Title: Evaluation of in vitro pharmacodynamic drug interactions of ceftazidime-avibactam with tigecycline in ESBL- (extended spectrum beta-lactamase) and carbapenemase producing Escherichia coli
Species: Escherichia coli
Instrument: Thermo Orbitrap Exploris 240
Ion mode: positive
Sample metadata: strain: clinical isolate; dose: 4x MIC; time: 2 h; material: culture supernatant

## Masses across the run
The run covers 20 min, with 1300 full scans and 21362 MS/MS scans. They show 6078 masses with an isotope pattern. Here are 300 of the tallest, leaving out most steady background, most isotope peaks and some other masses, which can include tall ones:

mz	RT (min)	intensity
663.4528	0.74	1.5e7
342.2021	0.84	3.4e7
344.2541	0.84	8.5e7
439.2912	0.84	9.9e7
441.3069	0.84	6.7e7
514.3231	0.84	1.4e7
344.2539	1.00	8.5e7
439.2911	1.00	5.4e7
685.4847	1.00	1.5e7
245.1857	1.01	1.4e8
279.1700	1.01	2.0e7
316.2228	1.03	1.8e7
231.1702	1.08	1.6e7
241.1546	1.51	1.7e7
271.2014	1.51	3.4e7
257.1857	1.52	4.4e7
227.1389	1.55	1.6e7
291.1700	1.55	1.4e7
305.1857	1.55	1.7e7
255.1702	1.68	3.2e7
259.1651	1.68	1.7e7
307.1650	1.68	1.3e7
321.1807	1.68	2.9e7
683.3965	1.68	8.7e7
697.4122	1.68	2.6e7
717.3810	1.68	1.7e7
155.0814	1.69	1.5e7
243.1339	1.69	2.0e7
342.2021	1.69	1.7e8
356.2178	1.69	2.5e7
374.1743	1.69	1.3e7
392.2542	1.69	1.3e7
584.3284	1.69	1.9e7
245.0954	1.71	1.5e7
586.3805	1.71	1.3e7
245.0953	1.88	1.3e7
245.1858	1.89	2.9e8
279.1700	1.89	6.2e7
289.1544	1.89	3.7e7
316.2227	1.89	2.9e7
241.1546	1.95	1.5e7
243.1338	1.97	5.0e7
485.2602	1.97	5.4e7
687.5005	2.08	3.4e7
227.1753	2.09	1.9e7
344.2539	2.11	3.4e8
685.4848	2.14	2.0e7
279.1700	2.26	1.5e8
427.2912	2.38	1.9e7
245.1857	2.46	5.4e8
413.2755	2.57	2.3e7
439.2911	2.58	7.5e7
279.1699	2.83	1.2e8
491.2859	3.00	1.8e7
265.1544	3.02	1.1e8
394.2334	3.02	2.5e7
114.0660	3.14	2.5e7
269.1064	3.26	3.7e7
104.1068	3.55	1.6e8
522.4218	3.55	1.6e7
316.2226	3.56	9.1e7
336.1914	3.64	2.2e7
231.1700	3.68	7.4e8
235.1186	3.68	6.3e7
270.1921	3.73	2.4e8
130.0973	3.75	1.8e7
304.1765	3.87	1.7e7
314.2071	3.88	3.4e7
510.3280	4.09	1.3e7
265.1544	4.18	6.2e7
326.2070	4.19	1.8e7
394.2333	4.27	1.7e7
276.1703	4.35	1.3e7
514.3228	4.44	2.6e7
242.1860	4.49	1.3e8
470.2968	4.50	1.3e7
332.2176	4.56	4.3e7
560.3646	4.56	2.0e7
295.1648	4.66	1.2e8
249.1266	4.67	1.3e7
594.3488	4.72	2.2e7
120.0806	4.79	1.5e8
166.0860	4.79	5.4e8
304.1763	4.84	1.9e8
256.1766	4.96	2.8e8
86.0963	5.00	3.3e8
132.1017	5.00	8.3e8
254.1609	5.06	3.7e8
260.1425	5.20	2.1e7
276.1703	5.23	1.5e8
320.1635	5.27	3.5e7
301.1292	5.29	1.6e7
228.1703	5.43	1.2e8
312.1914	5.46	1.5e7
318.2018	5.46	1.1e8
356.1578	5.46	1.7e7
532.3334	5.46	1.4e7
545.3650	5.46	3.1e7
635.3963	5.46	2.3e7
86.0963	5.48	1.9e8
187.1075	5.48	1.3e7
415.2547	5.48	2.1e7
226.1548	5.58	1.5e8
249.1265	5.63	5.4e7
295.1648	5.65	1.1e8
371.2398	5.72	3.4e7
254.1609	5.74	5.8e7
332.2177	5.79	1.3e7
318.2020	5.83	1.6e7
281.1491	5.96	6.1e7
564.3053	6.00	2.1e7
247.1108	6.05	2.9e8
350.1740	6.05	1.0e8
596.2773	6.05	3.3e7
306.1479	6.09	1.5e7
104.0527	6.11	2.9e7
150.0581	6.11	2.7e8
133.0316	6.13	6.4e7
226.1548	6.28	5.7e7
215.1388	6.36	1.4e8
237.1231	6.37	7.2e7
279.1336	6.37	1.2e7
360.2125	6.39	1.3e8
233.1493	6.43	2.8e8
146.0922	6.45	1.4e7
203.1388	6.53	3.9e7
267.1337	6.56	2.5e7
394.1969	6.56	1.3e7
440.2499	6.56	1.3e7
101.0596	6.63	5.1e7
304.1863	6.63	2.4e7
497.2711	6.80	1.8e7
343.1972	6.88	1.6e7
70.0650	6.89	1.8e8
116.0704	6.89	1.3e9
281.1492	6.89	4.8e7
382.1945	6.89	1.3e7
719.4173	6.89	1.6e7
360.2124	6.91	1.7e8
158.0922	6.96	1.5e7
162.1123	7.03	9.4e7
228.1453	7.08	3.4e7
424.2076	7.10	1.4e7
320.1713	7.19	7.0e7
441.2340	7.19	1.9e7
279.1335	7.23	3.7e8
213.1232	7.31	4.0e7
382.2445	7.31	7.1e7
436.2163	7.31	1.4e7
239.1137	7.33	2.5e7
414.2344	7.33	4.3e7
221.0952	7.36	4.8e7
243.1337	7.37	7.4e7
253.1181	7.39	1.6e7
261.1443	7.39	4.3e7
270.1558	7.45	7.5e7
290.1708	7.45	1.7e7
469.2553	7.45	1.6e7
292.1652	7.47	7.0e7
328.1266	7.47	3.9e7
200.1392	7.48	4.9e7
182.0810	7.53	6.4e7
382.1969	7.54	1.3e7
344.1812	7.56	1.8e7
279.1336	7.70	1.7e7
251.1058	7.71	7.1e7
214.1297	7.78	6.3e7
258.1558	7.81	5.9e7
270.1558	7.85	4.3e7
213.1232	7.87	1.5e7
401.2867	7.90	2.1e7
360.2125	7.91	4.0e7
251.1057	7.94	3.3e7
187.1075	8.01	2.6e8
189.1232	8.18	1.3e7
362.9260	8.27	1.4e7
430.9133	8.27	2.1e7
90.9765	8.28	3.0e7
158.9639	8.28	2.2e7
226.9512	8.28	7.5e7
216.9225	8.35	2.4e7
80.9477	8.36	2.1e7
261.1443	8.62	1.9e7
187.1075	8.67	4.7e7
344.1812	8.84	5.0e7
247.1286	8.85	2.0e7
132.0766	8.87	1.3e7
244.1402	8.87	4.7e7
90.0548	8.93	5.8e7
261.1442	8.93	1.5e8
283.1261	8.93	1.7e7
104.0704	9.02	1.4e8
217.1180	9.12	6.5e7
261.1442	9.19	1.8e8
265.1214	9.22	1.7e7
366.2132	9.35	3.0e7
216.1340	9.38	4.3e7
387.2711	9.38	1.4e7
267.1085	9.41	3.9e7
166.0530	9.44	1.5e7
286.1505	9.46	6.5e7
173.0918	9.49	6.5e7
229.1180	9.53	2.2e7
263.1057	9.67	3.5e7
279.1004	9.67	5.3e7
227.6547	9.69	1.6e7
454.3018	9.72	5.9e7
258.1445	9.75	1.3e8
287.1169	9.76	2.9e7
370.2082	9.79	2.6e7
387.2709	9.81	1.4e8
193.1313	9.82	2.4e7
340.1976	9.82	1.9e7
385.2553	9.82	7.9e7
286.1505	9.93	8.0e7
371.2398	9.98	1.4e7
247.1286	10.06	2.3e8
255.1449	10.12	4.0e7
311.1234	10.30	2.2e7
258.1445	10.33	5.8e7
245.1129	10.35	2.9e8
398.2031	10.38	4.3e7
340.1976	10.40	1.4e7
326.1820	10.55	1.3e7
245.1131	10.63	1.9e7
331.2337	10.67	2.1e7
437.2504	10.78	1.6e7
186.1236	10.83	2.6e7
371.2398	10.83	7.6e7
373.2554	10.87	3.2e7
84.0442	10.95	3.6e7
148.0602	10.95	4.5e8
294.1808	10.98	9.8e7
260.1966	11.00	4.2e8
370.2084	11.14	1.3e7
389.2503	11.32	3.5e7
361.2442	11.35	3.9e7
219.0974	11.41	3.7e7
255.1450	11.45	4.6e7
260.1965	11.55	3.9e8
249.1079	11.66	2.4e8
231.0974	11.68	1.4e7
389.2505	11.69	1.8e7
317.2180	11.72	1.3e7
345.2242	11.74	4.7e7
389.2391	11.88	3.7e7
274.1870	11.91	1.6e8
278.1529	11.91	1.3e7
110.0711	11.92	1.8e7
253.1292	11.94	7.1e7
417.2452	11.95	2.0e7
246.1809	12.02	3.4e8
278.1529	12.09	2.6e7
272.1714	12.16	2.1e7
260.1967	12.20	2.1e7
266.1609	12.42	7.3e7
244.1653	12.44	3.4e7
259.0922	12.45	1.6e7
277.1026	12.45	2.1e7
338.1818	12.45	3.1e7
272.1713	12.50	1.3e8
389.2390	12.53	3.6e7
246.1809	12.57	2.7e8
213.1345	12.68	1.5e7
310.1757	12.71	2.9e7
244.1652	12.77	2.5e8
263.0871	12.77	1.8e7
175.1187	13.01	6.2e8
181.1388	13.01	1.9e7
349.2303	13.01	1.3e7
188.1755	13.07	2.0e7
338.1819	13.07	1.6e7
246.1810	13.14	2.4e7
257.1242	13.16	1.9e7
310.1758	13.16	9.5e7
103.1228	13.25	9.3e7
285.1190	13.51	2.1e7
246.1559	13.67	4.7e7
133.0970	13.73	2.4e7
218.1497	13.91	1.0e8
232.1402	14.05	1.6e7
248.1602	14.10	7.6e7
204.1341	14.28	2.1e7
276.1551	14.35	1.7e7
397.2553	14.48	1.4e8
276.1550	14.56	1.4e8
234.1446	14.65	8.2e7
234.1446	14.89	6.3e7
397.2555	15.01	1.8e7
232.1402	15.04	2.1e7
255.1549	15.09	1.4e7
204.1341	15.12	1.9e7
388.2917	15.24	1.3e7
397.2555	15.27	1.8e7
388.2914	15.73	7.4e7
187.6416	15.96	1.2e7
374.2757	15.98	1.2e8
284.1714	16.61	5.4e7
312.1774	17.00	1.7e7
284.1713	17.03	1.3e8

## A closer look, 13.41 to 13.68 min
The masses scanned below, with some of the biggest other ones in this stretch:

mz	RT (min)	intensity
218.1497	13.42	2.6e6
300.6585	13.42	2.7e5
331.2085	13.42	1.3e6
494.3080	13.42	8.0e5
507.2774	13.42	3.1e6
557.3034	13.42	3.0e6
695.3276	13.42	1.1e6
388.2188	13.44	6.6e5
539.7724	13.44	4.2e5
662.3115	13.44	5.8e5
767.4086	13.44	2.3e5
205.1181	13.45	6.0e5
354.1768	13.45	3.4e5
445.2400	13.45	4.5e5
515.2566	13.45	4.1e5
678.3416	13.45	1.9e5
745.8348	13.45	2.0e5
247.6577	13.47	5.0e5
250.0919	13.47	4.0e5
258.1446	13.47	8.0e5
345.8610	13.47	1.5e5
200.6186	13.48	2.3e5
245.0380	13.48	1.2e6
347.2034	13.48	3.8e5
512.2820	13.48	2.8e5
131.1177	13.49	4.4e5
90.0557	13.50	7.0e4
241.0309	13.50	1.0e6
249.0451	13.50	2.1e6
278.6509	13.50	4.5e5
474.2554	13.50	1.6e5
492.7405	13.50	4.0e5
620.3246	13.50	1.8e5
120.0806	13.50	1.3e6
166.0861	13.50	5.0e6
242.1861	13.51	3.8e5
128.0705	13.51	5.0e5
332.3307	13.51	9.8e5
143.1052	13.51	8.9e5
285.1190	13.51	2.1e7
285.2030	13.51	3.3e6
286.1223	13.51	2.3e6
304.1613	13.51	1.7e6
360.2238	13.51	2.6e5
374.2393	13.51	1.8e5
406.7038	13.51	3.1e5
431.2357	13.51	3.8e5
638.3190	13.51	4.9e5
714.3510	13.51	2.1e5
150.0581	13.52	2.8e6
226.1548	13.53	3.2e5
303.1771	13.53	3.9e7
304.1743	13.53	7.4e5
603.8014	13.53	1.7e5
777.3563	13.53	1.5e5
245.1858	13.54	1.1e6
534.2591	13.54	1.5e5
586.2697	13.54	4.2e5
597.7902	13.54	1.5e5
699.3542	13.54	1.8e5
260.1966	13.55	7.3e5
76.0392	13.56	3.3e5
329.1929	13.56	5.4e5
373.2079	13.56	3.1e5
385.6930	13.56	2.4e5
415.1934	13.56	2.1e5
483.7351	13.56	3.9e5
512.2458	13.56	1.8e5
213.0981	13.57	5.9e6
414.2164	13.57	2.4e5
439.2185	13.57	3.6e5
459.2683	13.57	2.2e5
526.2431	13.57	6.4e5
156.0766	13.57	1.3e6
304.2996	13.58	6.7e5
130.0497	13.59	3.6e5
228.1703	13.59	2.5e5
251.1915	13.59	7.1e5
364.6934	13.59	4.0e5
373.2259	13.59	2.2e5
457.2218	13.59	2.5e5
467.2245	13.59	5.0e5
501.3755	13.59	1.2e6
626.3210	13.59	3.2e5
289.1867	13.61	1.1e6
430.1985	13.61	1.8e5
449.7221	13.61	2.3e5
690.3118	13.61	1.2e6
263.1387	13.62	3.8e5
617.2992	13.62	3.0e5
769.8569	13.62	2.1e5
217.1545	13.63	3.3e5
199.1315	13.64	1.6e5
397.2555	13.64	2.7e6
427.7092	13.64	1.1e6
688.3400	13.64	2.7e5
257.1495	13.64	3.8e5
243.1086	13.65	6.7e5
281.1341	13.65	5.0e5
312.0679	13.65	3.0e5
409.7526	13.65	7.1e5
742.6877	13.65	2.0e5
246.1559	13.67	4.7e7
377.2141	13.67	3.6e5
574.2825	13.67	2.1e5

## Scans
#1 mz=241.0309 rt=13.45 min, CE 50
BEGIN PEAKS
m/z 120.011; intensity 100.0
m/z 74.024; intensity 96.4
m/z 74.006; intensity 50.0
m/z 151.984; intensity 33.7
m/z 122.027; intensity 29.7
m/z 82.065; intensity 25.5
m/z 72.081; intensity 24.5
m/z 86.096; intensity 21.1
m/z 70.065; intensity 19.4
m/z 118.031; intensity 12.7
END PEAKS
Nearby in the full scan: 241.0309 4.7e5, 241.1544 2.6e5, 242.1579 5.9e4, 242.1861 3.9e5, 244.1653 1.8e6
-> Tentative: Cystine (C6H12N2O4S2, [M+H]+), NC(CSSCC(N)C(=O)O)C(=O)O, or a close isomer. (Carboxylic acids and derivatives).
Fragment ions: 74.006: C2H4NS+; 74.024: C2H4NO2+; 120.011: C3H6NO2S+; 122.027: C3H8NO2S+; 151.984: C3H6NO2S2+ (C3H7NO2 lost)

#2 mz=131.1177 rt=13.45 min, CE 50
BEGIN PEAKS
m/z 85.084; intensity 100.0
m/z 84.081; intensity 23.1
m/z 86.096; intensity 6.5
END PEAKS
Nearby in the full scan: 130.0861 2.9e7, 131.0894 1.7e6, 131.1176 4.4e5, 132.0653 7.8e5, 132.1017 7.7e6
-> Ion C6H15N2O+, likely [M+H]+ of C6H14N2O; structure open. Much of the strong signal is not assigned to this ion. The spectrum may be mixed.

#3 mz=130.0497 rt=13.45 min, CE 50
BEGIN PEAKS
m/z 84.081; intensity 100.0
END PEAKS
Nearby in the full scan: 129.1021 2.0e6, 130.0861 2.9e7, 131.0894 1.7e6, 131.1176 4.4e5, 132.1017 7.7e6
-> Ion formula probably C5H8NO3+. Much of the strong signal is not assigned to this ion. The spectrum may be mixed.

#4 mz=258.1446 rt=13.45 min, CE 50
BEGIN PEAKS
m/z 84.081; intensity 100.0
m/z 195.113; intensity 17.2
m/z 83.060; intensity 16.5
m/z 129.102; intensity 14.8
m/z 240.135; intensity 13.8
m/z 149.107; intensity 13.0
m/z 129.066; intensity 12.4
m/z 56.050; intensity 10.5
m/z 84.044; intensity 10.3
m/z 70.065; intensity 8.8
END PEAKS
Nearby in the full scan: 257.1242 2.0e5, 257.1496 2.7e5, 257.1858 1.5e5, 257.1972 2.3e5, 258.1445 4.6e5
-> Ion formula C11H20N3O4+; adduct and structure open. (p = 0.99). Class: Carboxylic acids and derivatives.
Structure candidates, most likely first: PyroGlu-Lys, NCCCCC(NC(=O)C1CCC(=O)N1)C(=O)O as [M+H]+ (0.07); gamma-Glutamyllysine, NCCCCC(NC(=O)CCC(N)C(=O)O)C(=O)O as [M+H-H2O]+ (0.04); other (0.89)
Fragment ions: 56.050: C3H6N+; 70.065: C4H8N+; 83.060: C4H7N2+; 84.044: C4H6NO+; 84.081: C5H10N+; 129.066: C5H9N2O2+; 129.102: C6H13N2O+; 149.107: C9H13N2+; 195.113: C10H15N2O2+ (CH5NO2 lost); 240.135: C11H18N3O3+ (H2O lost)

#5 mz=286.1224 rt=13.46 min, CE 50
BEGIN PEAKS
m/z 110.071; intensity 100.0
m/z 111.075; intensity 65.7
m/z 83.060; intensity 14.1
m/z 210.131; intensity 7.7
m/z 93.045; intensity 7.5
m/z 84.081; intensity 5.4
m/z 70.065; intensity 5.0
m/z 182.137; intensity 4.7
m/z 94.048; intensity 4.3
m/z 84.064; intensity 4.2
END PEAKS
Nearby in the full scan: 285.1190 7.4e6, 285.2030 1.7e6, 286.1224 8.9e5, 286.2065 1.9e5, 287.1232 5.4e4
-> Ion C11H17N4O5+, likely [M+H]+ of C11H16N4O5; structure open. (p = 0.92) Class: Carboxylic acids and derivatives. The selected precursor is its M+1 isotope peak.

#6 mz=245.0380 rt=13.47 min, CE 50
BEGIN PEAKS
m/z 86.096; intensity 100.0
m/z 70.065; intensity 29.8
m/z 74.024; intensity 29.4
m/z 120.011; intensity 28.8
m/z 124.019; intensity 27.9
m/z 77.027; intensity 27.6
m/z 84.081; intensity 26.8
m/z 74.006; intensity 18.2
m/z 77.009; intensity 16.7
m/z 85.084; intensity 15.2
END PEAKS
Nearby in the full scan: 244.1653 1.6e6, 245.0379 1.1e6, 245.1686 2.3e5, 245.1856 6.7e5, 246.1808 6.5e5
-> By mass alone: 74.024 C2H4NO2+.

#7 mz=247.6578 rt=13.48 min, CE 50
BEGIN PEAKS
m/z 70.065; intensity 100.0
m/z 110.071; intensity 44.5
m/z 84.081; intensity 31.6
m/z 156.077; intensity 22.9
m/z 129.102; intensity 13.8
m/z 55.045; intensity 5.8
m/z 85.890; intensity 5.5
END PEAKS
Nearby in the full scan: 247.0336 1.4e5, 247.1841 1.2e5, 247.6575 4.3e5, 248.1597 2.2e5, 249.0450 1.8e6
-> No annotation.

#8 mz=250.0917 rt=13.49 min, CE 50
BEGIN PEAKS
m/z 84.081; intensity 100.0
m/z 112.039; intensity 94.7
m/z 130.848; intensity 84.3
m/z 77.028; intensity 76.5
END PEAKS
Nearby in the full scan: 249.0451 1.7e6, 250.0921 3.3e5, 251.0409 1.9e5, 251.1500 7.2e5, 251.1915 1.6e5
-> Ion formula probably C9H16NO7+. A better scan would help confirm this. (p = 0.83).
Fragment ions: 84.081: C5H10N+; 112.039: C5H6NO2+

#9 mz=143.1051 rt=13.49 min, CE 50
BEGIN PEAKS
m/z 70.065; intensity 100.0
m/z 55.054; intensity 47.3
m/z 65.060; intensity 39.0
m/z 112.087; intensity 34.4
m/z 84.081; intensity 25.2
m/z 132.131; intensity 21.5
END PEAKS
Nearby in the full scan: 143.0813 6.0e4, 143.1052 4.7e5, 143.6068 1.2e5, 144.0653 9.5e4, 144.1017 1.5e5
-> By mass alone: 112.087 C5H10N3+, 84.081 C5H10N+, 70.065 C4H8N+, 55.054 C4H7+. Often a marker: 84.081 (lysine or pipecolate immonium), 70.065 (proline immonium); isomers are possible.

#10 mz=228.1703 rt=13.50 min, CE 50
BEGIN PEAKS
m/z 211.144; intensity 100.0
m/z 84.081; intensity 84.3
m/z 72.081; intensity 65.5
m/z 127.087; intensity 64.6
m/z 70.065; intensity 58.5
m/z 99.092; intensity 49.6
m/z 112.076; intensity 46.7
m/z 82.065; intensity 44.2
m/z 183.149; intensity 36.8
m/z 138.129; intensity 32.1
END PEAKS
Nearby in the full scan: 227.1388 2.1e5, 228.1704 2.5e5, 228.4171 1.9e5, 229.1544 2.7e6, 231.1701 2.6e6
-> Ion formula C11H22N3O2+; adduct and structure open. (p = 0.97).
Fragment ions: 70.065: C4H8N+; 72.081: C4H10N+; 82.065: C5H8N+; 84.081: C5H10N+; 99.092: C5H11N2+; 112.076: C6H10NO+; 127.087: C6H11N2O+; 138.129: C9H16N+ (C2H6N2O2 lost); 183.149: C10H19N2O+ (CH3NO lost); 211.144: C11H19N2O2+ (NH3 lost)

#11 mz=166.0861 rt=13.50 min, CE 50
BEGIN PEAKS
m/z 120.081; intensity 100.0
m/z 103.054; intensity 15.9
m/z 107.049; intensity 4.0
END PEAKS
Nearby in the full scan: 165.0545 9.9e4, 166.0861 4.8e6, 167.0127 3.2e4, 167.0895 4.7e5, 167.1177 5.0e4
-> [M+H]+, C9H11NO2, NC(Cc1ccccc1)C(=O)O, Phenylalanine [level 2] Stereochemistry is not determined. Compound class: Organic acids and derivatives > Carboxylic acids and derivatives.
Fragment ions: 103.054: C8H7+ (CH5NO2 lost); 107.049: C7H7O+ (C2H5NO lost); 120.081: C8H10N+ (CH2O2 lost)

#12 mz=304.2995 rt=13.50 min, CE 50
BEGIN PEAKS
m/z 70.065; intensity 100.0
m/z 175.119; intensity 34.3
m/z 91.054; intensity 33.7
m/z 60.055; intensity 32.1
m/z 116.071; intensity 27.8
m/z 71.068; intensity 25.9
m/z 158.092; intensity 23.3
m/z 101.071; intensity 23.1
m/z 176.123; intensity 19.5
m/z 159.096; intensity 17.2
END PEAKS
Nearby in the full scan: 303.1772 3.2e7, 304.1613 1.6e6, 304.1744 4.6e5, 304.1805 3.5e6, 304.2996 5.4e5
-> [M]+ of C21H38N; probably Benzododecinium, CCCCCCCCCCCC[N+](C)(C)Cc1ccccc1 or a near isomer. Much of the strong signal is not assigned to this ion. The spectrum may be mixed.

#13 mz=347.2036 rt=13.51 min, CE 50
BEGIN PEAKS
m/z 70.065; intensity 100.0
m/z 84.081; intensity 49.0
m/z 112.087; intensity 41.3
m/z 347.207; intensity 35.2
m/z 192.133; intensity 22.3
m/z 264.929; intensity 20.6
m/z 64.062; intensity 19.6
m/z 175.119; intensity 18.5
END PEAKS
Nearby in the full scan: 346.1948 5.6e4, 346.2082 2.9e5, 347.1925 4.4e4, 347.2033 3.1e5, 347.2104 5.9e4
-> Ion C13H27N6O5+, likely [M+H]+ of C13H26N6O5; structure open. A better scan would help confirm this. (p = 0.78).
Fragment ions: 70.065: C4H8N+; 84.081: C5H10N+; 112.087: C5H10N3+; 175.119: C6H15N4O2+; 347.207: C13H27N6O5+ (precursor)

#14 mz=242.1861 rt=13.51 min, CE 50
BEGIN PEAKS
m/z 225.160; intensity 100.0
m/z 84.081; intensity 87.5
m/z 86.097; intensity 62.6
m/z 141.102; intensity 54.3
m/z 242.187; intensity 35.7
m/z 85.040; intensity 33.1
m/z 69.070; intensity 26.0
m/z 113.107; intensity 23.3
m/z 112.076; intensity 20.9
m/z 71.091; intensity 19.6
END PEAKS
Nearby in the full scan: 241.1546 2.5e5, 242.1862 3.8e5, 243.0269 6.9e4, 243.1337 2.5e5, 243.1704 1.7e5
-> Ion C12H24N3O2+, likely [M+H]+ of C12H23N3O2; structure open. (p = 0.71).
Structure candidates for C12H23N3O2 [M+H]+, most likely first: 3-(4-aminobutyl)-6-(2-methylpropyl)piperazine-2,5-dione, CC(C)CC1NC(=O)C(CCCCN)NC1=O (0.28); 3-(4-aminobutyl)-6-[(2S)-butan-2-yl]piperazine-2,5-dione, CCC(C)C1NC(=O)C(CCCCN)NC1=O (in silico) (0.10); other (0.62)
Fragment ions: 69.070: C5H9+; 84.081: C5H10N+; 85.040: C3H5N2O+; 86.097: C5H12N+; 112.076: C6H10NO+; 113.107: C6H13N2+; 141.102: C7H13N2O+; 225.160: C12H21N2O2+ (NH3 lost); 242.187: C12H24N3O2+ (precursor)

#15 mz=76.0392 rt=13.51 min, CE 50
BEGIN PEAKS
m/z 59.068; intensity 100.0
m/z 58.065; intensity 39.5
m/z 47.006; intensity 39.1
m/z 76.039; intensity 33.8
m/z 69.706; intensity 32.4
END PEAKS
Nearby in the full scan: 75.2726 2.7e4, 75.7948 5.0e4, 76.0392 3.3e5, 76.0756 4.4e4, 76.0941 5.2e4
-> Ion formula probably C2H6NO2+. Much of the strong signal is not assigned to this ion.

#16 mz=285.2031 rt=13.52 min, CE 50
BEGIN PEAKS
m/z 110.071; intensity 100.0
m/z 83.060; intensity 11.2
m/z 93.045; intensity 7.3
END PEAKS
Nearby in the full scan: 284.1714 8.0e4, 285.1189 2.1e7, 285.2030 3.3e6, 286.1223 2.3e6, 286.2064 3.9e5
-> Candidate ion formulas, none certain: C12H25N6O2+ 0.57. The first would be C12H24N6O2 as [M+H]+. Under C12H25N6O2+: fragment formulas: 110.071 C5H8N3+, 93.045 C5H5N2+, 83.060 C4H7N2+. The spectrum may be mixed.

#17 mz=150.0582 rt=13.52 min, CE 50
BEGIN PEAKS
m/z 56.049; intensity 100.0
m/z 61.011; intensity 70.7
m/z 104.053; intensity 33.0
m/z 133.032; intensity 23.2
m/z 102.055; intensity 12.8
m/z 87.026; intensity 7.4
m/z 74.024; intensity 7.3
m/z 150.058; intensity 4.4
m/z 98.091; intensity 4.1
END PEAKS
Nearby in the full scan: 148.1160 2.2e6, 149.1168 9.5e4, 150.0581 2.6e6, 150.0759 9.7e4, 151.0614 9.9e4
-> Putatively Methionine (C5H11NO2S, [M+H]+): CSCCC(N)C(=O)O No standard was run, so an isomer is possible. Compound class: Carboxylic acids and derivatives.
Fragment ions: 56.049: C3H6N+ (C2H6O2S lost); 61.011: C2H5S+ (C3H7NO2 lost); 74.024: C2H4NO2+ (C3H8S lost); 87.026: C4H7S+ (CH5NO2 lost); 102.055: C4H8NO2+ (CH4S lost); 104.053: C4H10NS+ (CH2O2 lost); 133.032: C5H9O2S+ (NH3 lost); 150.058: C5H12NO2S+ (precursor)

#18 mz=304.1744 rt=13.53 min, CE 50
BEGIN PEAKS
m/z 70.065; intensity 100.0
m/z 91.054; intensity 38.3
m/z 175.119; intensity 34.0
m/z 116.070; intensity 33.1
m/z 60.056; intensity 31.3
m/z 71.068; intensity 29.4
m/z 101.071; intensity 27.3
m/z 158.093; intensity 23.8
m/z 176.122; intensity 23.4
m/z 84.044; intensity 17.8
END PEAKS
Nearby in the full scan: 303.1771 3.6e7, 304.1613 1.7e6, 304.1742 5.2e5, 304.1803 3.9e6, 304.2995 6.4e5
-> By mass alone: 158.093 C6H12N3O2+, 116.070 C5H10NO2+, 101.071 C4H9N2O+, 91.054 C7H7+, 84.044 C4H6NO+, 70.065 C4H8N+. Often a marker: 91.054 (benzyl or tropylium), 84.044 (glutamate or glutamine fragment), 70.065 (proline immonium); isomers are possible. The spectrum may be mixed.

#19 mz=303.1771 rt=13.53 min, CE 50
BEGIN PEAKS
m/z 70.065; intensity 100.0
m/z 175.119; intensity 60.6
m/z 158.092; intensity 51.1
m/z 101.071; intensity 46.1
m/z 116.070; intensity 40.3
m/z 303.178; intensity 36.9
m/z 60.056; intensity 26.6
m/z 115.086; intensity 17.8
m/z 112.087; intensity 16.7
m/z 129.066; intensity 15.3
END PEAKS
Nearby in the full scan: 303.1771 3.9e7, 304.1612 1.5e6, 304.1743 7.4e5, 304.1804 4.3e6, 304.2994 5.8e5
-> Ion formula C11H23N6O4+; adduct and structure open. (p = 1.00). Class: Polypeptides.
Fragment ions: 70.065: C4H8N+; 101.071: C4H9N2O+; 112.087: C5H10N3+; 115.086: C5H11N2O+; 116.070: C5H10NO2+; 129.066: C5H9N2O2+; 158.092: C6H12N3O2+; 175.119: C6H15N4O2+; 303.178: C11H23N6O4+ (precursor)

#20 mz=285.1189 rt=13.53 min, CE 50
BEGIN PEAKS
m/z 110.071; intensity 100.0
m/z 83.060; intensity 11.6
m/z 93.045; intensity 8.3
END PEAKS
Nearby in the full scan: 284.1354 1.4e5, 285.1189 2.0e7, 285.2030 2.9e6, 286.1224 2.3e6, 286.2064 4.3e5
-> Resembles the [M+H]+ spectrum of N-Acetylhistidine (CC(=O)NC(Cc1cnc[nH]1)C(=O)O, m/z 198.0873); the precursor differs by +C3H5NO2. So [M+H]+ of C11H16N4O5. The scaffold is a hypothesis.
Fragment ions: 83.060: C4H7N2+; 93.045: C5H5N2+; 110.071: C5H8N3+

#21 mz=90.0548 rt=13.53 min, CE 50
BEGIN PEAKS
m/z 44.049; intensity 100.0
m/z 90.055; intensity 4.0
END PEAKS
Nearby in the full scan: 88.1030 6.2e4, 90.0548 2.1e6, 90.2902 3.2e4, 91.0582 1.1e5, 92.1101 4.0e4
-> [M+H]+ of C3H7NO2; best candidate, uncertain: Alanine, CC(N)C(=O)O. (p = 0.51). Class: Carboxylic acids and derivatives.
Structure candidates for C3H7NO2 [M+H]+, most likely first: Alanine, CC(N)C(=O)O (0.51); Sarcosine, CNCC(=O)O (0.13); other (0.36)
Fragment ions: 44.049: C2H6N+ (CH2O2 lost); 90.055: C3H8NO2+ (precursor)

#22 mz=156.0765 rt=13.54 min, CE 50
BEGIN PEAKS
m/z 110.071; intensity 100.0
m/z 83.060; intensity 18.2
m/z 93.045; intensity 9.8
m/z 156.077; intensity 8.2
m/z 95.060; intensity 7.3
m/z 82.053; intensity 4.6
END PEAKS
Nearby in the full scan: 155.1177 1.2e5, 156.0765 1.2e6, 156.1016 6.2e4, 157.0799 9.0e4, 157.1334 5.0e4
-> histidine, C6H9N3O2, [M+H]+, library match (level 2). SMILES NC(Cc1cnc[nH]1)C(=O)O No standard was run, so an isomer is possible. Belongs to Organic acids and derivatives / Carboxylic acids and derivatives.
Fragment ions: 83.060: C4H7N2+ (*Cc1cnc[nH]1); 93.045: C5H5N2+ (CH5NO2 lost); 95.060: C5H7N2+ (CH3NO2 lost); 110.071: C5H8N3+ histidine immonium; 156.077: C6H10N3O2+ (precursor)

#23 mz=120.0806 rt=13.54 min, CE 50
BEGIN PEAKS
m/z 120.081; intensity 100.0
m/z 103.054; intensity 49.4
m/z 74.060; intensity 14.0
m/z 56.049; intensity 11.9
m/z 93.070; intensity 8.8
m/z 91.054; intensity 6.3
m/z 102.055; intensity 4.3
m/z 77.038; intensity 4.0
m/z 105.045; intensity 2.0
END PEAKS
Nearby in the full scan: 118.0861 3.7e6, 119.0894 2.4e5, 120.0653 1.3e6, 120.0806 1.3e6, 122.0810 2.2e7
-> Ion formula C8H10N+; adduct and structure open. May be an in-source fragment. (p = 1.00).
Fragment ions: 56.049: C3H6N+ (C5H4 lost); 77.038: C6H5+ (C2H5N lost); 91.054: C7H7+ (CH3N lost); 93.070: C7H9+ (HCN lost); 103.054: C8H7+ (NH3 lost); 120.081: C8H10N+ (precursor)

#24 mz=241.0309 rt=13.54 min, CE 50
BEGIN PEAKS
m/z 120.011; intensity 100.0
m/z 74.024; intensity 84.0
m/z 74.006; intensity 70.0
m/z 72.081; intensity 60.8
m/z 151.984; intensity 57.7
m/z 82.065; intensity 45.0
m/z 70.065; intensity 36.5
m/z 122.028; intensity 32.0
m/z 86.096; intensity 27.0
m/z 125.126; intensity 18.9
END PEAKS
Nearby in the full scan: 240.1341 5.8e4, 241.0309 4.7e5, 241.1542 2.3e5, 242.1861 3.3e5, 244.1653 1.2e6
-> Best structure, with high confidence: Cystine, NC(CSSCC(N)C(=O)O)C(=O)O (C6H12N2O4S2, [M+H]+). (p = 0.93). Class: Carboxylic acids and derivatives.
Structure candidates for C6H12N2O4S2 [M+H]+, most likely first: Cystine, NC(CSSCC(N)C(=O)O)C(=O)O (0.93); other (0.07)
Fragment ions: 70.065: C4H8N+; 72.081: C4H10N+; 74.006: C2H4NS+; 74.024: C2H4NO2+; 82.065: C5H8N+; 86.096: C5H12N+; 120.011: C3H6NO2S+; 122.028: C3H8NO2S+; 151.984: C3H6NO2S2+ (C3H7NO2 lost)

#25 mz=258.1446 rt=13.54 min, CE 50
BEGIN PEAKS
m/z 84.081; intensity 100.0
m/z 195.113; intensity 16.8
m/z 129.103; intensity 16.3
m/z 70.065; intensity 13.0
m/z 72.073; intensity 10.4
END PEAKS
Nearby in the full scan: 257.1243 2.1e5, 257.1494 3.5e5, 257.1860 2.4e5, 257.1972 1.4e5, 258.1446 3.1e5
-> Ion formula C11H20N3O4+; adduct and structure open. (p = 0.99). Class: Carboxylic acids and derivatives.
Fragment ions: 70.065: C4H8N+; 84.081: C5H10N+; 129.103: C6H13N2O+; 195.113: C10H15N2O2+ (CH5NO2 lost)

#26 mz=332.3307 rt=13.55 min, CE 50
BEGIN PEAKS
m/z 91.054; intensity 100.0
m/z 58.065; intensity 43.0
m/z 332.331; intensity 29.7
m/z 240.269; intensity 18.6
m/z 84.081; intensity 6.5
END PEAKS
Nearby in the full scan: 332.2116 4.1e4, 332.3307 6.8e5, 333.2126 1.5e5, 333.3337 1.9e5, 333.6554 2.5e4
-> Ion formula C23H42N+; adduct and structure open. (p = 1.00). Class: Benzene and substituted derivatives.
Fragment ions: 58.065: C3H8N+; 84.081: C5H10N+; 91.054: C7H7+; 240.269: C16H34N+ (C7H8 lost); 332.331: C23H42N+ (precursor)

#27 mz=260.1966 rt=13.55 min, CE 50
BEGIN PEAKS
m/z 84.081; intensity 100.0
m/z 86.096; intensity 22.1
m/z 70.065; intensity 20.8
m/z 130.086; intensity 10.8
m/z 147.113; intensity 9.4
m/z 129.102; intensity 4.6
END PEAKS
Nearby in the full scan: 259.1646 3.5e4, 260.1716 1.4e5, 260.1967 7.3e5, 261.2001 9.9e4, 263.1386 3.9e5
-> Ion C12H26N3O3+, likely [M+H]+ of C12H25N3O3; structure open. (p = 0.98). Class: Carboxylic acids and derivatives.
Fragment ions: 70.065: C4H8N+; 84.081: C5H10N+; 86.096: C5H12N+; 129.102: C6H13N2O+; 130.086: C6H12NO2+; 147.113: C6H15N2O2+

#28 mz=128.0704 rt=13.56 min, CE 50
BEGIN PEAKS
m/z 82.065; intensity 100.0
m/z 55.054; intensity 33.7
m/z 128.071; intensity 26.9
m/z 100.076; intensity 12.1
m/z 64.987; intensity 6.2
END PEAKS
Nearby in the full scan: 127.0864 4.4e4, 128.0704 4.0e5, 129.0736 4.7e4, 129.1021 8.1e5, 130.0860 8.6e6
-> Ion formula C6H10NO2+; adduct and structure open. (p = 1.00).
Structure candidates, most likely first: O=C(O)C1=NCCCC1 as [M+H]+ (0.31); Isoguvacine, O=C(O)C1=CCNCC1 as [M+H]+ (0.07); O=C(O)C1CCC(O)CN1 as [M+H-H2O]+ (0.04); 4-Methylene-proline, C=C1CNC(C(=O)O)C1 as [M+H]+ (0.04); other (0.54)
Fragment ions: 55.054: C4H7+ (C2H3NO2 lost); 82.065: C5H8N+ (CH2O2 lost); 100.076: C5H10NO+ (CO lost); 128.071: C6H10NO2+ (precursor)

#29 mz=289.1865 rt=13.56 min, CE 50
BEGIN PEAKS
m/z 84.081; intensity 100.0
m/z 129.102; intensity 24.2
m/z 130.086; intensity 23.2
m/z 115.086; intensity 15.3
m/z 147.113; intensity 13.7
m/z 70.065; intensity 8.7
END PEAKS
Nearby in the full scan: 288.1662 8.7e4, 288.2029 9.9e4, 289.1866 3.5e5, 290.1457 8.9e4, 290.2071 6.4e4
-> Ion C12H25N4O4+, likely [M+H]+ of C12H24N4O4; structure open. (p = 0.99).
Structure candidates for C12H24N4O4 [M+H]+, most likely first: alanylalanyllysine, CC(N)C(=O)NC(C)C(=O)NC(CCCCN)C(=O)O (0.42); other (0.58)
Fragment ions: 70.065: C4H8N+; 84.081: C5H10N+; 115.086: C5H11N2O+; 129.102: C6H13N2O+; 130.086: C6H12NO2+; 147.113: C6H15N2O2+

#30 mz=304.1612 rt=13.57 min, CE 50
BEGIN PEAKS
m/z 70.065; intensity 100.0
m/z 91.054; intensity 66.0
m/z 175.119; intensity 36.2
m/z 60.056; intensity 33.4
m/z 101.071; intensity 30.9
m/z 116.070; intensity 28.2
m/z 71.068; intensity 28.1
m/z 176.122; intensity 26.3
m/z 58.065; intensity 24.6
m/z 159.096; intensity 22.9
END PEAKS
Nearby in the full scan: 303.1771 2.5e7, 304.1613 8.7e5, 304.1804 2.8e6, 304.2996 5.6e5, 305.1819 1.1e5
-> Ion C11H22N5O5+, likely [M+H]+ of C11H21N5O5; structure open. (p = 0.91).
Fragment ions: 58.065: C3H8N+; 70.065: C4H8N+; 91.054: C7H7+; 101.071: C4H9N2O+; 116.070: C5H10NO2+; 175.119: C6H15N4O2+

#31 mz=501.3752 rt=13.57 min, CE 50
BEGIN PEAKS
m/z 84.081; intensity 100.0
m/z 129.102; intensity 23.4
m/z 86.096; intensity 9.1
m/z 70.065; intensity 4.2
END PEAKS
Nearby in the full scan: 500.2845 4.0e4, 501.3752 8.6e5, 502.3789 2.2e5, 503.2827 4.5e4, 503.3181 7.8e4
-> Ion C24H49N6O5+, likely [M+H]+ of C24H48N6O5; structure open. (p = 0.98). Class: Polypeptides.
Fragment ions: 70.065: C4H8N+; 84.081: C5H10N+; 86.096: C5H12N+; 129.102: C6H13N2O+

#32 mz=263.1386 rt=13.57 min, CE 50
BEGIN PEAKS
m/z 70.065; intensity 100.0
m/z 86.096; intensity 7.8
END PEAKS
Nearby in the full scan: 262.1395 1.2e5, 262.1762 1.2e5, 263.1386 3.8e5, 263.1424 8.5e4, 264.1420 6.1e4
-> Ion formula C14H19N2O3+; adduct and structure open. (p = 0.99).
Fragment ions: 70.065: C4H8N+; 86.096: C5H12N+

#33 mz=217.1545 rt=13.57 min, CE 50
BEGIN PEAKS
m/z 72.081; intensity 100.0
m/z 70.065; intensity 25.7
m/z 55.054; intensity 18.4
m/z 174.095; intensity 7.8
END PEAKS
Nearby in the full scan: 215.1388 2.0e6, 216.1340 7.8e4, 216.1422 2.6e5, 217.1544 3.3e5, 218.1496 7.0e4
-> Ion C10H21N2O3+, likely [M+H]+ of C10H20N2O3; structure open. (p = 0.97). Class: Carboxylic acids and derivatives.
Structure candidates for C10H20N2O3 [M+H]+, most likely first: Valylvaline, CC(C)C(N)C(=O)NC(C(=O)O)C(C)C (0.15); other (0.85)
Fragment ions: 55.054: C4H7+; 70.065: C4H8N+; 72.081: C4H10N+

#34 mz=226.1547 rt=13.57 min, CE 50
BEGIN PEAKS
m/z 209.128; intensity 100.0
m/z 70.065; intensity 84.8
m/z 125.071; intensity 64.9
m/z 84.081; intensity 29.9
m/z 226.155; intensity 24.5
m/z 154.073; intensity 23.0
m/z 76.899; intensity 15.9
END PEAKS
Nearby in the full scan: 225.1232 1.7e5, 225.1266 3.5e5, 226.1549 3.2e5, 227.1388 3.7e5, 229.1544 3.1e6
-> Ion C11H20N3O2+, likely [M+H]+ of C11H19N3O2; structure open. (p = 0.82). Class: Carboxylic acids and derivatives.
Fragment ions: 70.065: C4H8N+; 84.081: C5H10N+; 125.071: C6H9N2O+; 154.073: C7H10N2O2+•; 209.128: C11H17N2O2+ (NH3 lost); 226.155: C11H20N3O2+ (precursor)

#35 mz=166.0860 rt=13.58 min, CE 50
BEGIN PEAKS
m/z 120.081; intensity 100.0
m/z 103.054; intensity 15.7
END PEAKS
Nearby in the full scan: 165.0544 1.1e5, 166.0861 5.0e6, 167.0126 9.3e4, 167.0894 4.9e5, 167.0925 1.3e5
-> Level 2: Phenylalanine | C9H11NO2 | [M+H]+ | NC(Cc1ccccc1)C(=O)O. Class: Carboxylic acids and derivatives.
Fragment ions: 103.054: C8H7+ (CH5NO2 lost); 120.081: C8H10N+ (CH2O2 lost)

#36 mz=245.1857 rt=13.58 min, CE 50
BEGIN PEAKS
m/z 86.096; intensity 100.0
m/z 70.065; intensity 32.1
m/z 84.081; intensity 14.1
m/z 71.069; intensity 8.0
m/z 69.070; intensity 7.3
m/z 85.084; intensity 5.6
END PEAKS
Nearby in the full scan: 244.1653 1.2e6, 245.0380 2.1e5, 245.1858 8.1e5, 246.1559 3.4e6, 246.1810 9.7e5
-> Ion C12H25N2O3+, likely [M+H]+ of C12H24N2O3; structure open. (p = 0.94). Class: Carboxylic acids and derivatives.
Fragment ions: 69.070: C5H9+; 70.065: C4H8N+; 84.081: C5H10N+; 86.096: C5H12N+

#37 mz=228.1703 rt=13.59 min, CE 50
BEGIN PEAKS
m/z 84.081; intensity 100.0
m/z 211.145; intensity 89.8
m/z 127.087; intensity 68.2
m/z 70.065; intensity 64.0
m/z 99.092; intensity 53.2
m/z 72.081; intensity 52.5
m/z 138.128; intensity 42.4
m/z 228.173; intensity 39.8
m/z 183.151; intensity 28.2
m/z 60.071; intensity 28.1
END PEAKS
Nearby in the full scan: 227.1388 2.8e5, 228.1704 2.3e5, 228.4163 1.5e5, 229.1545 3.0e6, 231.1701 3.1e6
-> Ion formula C11H22N3O2+; adduct and structure open. (p = 0.97).
Fragment ions: 70.065: C4H8N+; 72.081: C4H10N+; 84.081: C5H10N+; 99.092: C5H11N2+; 127.087: C6H11N2O+; 138.128: C9H16N+ (C2H6N2O2 lost); 211.145: C11H19N2O2+ (NH3 lost); 228.173: C11H22N3O2+ (precursor)

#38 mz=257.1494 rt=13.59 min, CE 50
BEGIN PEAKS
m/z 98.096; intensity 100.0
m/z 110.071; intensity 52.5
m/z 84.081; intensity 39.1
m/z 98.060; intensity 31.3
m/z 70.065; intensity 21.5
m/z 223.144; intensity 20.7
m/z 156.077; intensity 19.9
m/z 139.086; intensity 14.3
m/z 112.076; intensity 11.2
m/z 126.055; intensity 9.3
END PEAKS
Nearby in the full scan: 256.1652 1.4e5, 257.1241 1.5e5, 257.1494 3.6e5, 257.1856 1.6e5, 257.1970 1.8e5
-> Ion formula C12H21N2O4+; adduct and structure open. (p = 0.99). Class: Carboxylic acids and derivatives.
Structure candidates for C12H20N2O4 [M+H]+, most likely first: CCC(C)C(NC(=O)CN1CCCC1=O)C(=O)O (0.10); CC(C)CC(NC(=O)C1CCCN1C=O)C(=O)O (in silico) (0.06); CCC(C)C(NC(=O)C1CCCN1C=O)C(=O)O (in silico) (0.05); CC(C)CC(NC(=O)CN1CCCC1=O)C(=O)O (0.03); other (0.76)
Fragment ions: 70.065: C4H8N+; 84.081: C5H10N+; 98.060: C5H8NO+; 98.096: C6H12N+; 126.055: C6H8NO2+; 139.086: C7H11N2O+

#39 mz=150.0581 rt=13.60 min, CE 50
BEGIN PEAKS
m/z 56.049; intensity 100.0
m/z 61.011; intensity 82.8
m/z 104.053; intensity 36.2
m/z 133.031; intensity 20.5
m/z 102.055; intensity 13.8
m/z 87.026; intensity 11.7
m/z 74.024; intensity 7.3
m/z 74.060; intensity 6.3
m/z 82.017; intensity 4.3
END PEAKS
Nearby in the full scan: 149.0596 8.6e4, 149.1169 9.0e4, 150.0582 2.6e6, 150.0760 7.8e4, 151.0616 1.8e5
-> Neutral formula C5H11NO2S ([M+H]+); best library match Methionine, SMILES C(CC(N)C(=O)O)SC. Compound class: Organic acids and derivatives / Carboxylic acids and derivatives.
Fragment ions: 56.049: C3H6N+ (C2H6O2S lost); 61.011: C2H5S+ (C3H7NO2 lost); 74.024: C2H4NO2+ (C3H8S lost); 74.060: C3H8NO+ (C2H4OS lost); 87.026: C4H7S+ (CH5NO2 lost); 102.055: C4H8NO2+ (CH4S lost); 104.053: C4H10NS+ (CH2O2 lost); 133.031: C5H9O2S+ (NH3 lost)

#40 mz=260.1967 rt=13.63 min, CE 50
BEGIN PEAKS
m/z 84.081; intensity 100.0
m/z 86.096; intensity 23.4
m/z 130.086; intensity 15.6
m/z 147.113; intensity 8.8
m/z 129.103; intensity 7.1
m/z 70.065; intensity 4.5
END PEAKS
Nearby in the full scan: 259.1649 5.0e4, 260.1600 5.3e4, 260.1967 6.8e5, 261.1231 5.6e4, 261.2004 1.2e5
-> Ion C12H26N3O3+, likely [M+H]+ of C12H25N3O3; structure open. (p = 0.98). Class: Carboxylic acids and derivatives.
Fragment ions: 70.065: C4H8N+; 84.081: C5H10N+; 86.096: C5H12N+; 129.103: C6H13N2O+; 130.086: C6H12NO2+; 147.113: C6H15N2O2+

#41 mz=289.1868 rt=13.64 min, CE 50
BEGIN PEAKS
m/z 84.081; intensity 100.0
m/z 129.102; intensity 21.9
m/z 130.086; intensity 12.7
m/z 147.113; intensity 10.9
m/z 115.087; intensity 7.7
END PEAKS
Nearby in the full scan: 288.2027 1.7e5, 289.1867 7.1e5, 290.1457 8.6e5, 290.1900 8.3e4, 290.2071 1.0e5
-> Ion C12H25N4O4+, likely [M+H]+ of C12H24N4O4; structure open. (p = 0.99).
Structure candidates for C12H24N4O4 [M+H]+, most likely first: alanylalanyllysine, CC(N)C(=O)NC(C)C(=O)NC(CCCCN)C(=O)O (0.42); other (0.58)
Fragment ions: 84.081: C5H10N+; 115.087: C5H11N2O+; 129.102: C6H13N2O+; 130.086: C6H12NO2+; 147.113: C6H15N2O2+

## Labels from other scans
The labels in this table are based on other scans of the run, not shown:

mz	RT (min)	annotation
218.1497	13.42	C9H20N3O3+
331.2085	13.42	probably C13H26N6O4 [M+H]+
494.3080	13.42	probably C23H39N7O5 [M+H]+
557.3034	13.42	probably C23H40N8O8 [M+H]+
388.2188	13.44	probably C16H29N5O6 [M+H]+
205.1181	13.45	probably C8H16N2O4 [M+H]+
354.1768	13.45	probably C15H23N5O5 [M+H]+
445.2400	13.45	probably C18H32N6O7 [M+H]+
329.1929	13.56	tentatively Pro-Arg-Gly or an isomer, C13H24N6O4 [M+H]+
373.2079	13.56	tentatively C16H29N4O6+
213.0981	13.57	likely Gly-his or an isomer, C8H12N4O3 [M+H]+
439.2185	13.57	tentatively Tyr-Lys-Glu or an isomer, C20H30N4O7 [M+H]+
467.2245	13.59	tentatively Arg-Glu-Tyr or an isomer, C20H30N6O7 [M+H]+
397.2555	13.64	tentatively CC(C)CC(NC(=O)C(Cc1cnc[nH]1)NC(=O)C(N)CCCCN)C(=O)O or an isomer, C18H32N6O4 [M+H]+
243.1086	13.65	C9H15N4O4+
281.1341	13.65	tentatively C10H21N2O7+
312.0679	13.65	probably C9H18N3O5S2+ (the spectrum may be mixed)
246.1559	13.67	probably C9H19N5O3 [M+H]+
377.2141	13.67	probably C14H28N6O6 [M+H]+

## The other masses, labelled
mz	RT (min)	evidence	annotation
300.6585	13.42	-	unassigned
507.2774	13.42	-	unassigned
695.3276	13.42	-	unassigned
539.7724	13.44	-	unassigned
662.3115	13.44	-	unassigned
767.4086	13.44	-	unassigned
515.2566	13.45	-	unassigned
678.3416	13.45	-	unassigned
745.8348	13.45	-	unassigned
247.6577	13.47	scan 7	unassigned
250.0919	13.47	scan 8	tentatively C9H16NO7+
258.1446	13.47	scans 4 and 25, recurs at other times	C11H20N3O4+ (perhaps background, or a peak's tail)
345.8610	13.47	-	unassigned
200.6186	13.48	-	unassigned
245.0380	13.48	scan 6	unassigned
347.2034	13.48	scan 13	probably C13H26N6O5 [M+H]+
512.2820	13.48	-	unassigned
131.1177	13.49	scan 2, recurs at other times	probably C6H14N2O [M+H]+ (the spectrum may be mixed) (perhaps background, or a peak's tail)
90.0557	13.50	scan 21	tentatively Alanine, C3H7NO2 [M+H]+
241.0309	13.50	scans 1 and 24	Cystine, C6H12N2O4S2 [M+H]+
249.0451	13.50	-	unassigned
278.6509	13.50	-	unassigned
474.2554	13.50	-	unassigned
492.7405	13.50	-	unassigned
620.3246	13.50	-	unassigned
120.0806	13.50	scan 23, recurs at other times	C8H10N+ (perhaps background, or a peak's tail)
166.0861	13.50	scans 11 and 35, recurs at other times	putatively Phenylalanine, C9H11NO2 [M+H]+ (perhaps background, or a peak's tail)
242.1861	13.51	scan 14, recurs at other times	probably C12H23N3O2 [M+H]+ (perhaps background, or a peak's tail)
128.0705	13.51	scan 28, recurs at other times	C6H10NO2+ (perhaps background, or a peak's tail)
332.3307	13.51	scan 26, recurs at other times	C23H42N+ (perhaps background, or a peak's tail)
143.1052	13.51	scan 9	unassigned
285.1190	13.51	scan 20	probably C11H16N4O5 [M+H]+
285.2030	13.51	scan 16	unassigned
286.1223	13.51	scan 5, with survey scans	probably an isotope peak of 285.1190
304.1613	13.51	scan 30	probably C11H21N5O5 [M+H]+
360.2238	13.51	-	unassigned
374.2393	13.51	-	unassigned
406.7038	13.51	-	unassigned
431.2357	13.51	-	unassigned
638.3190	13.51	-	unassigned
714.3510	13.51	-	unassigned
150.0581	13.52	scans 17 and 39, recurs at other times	putatively Methionine, C5H11NO2S [M+H]+ (perhaps background, or a peak's tail)
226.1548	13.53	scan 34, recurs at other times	probably C11H19N3O2 [M+H]+ (perhaps background, or a peak's tail)
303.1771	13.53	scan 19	C11H23N6O4+
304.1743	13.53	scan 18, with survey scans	probably an isotope peak of 303.1771
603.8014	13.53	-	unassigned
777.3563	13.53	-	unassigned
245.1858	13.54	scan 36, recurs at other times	probably C12H24N2O3 [M+H]+ (perhaps background, or a peak's tail)
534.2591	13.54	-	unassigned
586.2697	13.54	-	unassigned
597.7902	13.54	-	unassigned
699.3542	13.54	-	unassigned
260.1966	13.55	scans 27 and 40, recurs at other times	probably C12H25N3O3 [M+H]+ (perhaps background, or a peak's tail)
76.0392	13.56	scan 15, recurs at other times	tentatively C2H6NO2+ (the spectrum may be mixed) (perhaps background, or a peak's tail)
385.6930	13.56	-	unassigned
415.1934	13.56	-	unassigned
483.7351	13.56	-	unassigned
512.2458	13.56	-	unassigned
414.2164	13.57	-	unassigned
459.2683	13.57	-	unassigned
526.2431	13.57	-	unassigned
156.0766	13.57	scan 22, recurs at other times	putatively histidine, C6H9N3O2 [M+H]+ (perhaps background, or a peak's tail)
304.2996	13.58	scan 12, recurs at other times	likely Benzododecinium or an isomer, C21H38N [M]+ (the spectrum may be mixed), usually a lab contaminant (perhaps background, or a peak's tail)
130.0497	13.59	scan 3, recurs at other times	tentatively C5H8NO3+ (the spectrum may be mixed) (perhaps background, or a peak's tail)
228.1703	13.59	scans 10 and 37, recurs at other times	C11H22N3O2+ (perhaps background, or a peak's tail)
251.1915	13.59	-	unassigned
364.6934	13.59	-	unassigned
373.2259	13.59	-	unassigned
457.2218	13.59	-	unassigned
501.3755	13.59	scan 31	probably C24H48N6O5 [M+H]+
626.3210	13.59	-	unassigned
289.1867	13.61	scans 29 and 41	probably C12H24N4O4 [M+H]+
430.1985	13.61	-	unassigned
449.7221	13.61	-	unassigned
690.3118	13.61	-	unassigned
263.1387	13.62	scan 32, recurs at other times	C14H19N2O3+ (perhaps background, or a peak's tail)
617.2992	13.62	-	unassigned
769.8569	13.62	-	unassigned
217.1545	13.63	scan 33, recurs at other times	probably C10H20N2O3 [M+H]+ (perhaps background, or a peak's tail)
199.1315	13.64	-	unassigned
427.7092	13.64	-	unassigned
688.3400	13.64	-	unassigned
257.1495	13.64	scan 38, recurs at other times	C12H21N2O4+ (perhaps background, or a peak's tail)
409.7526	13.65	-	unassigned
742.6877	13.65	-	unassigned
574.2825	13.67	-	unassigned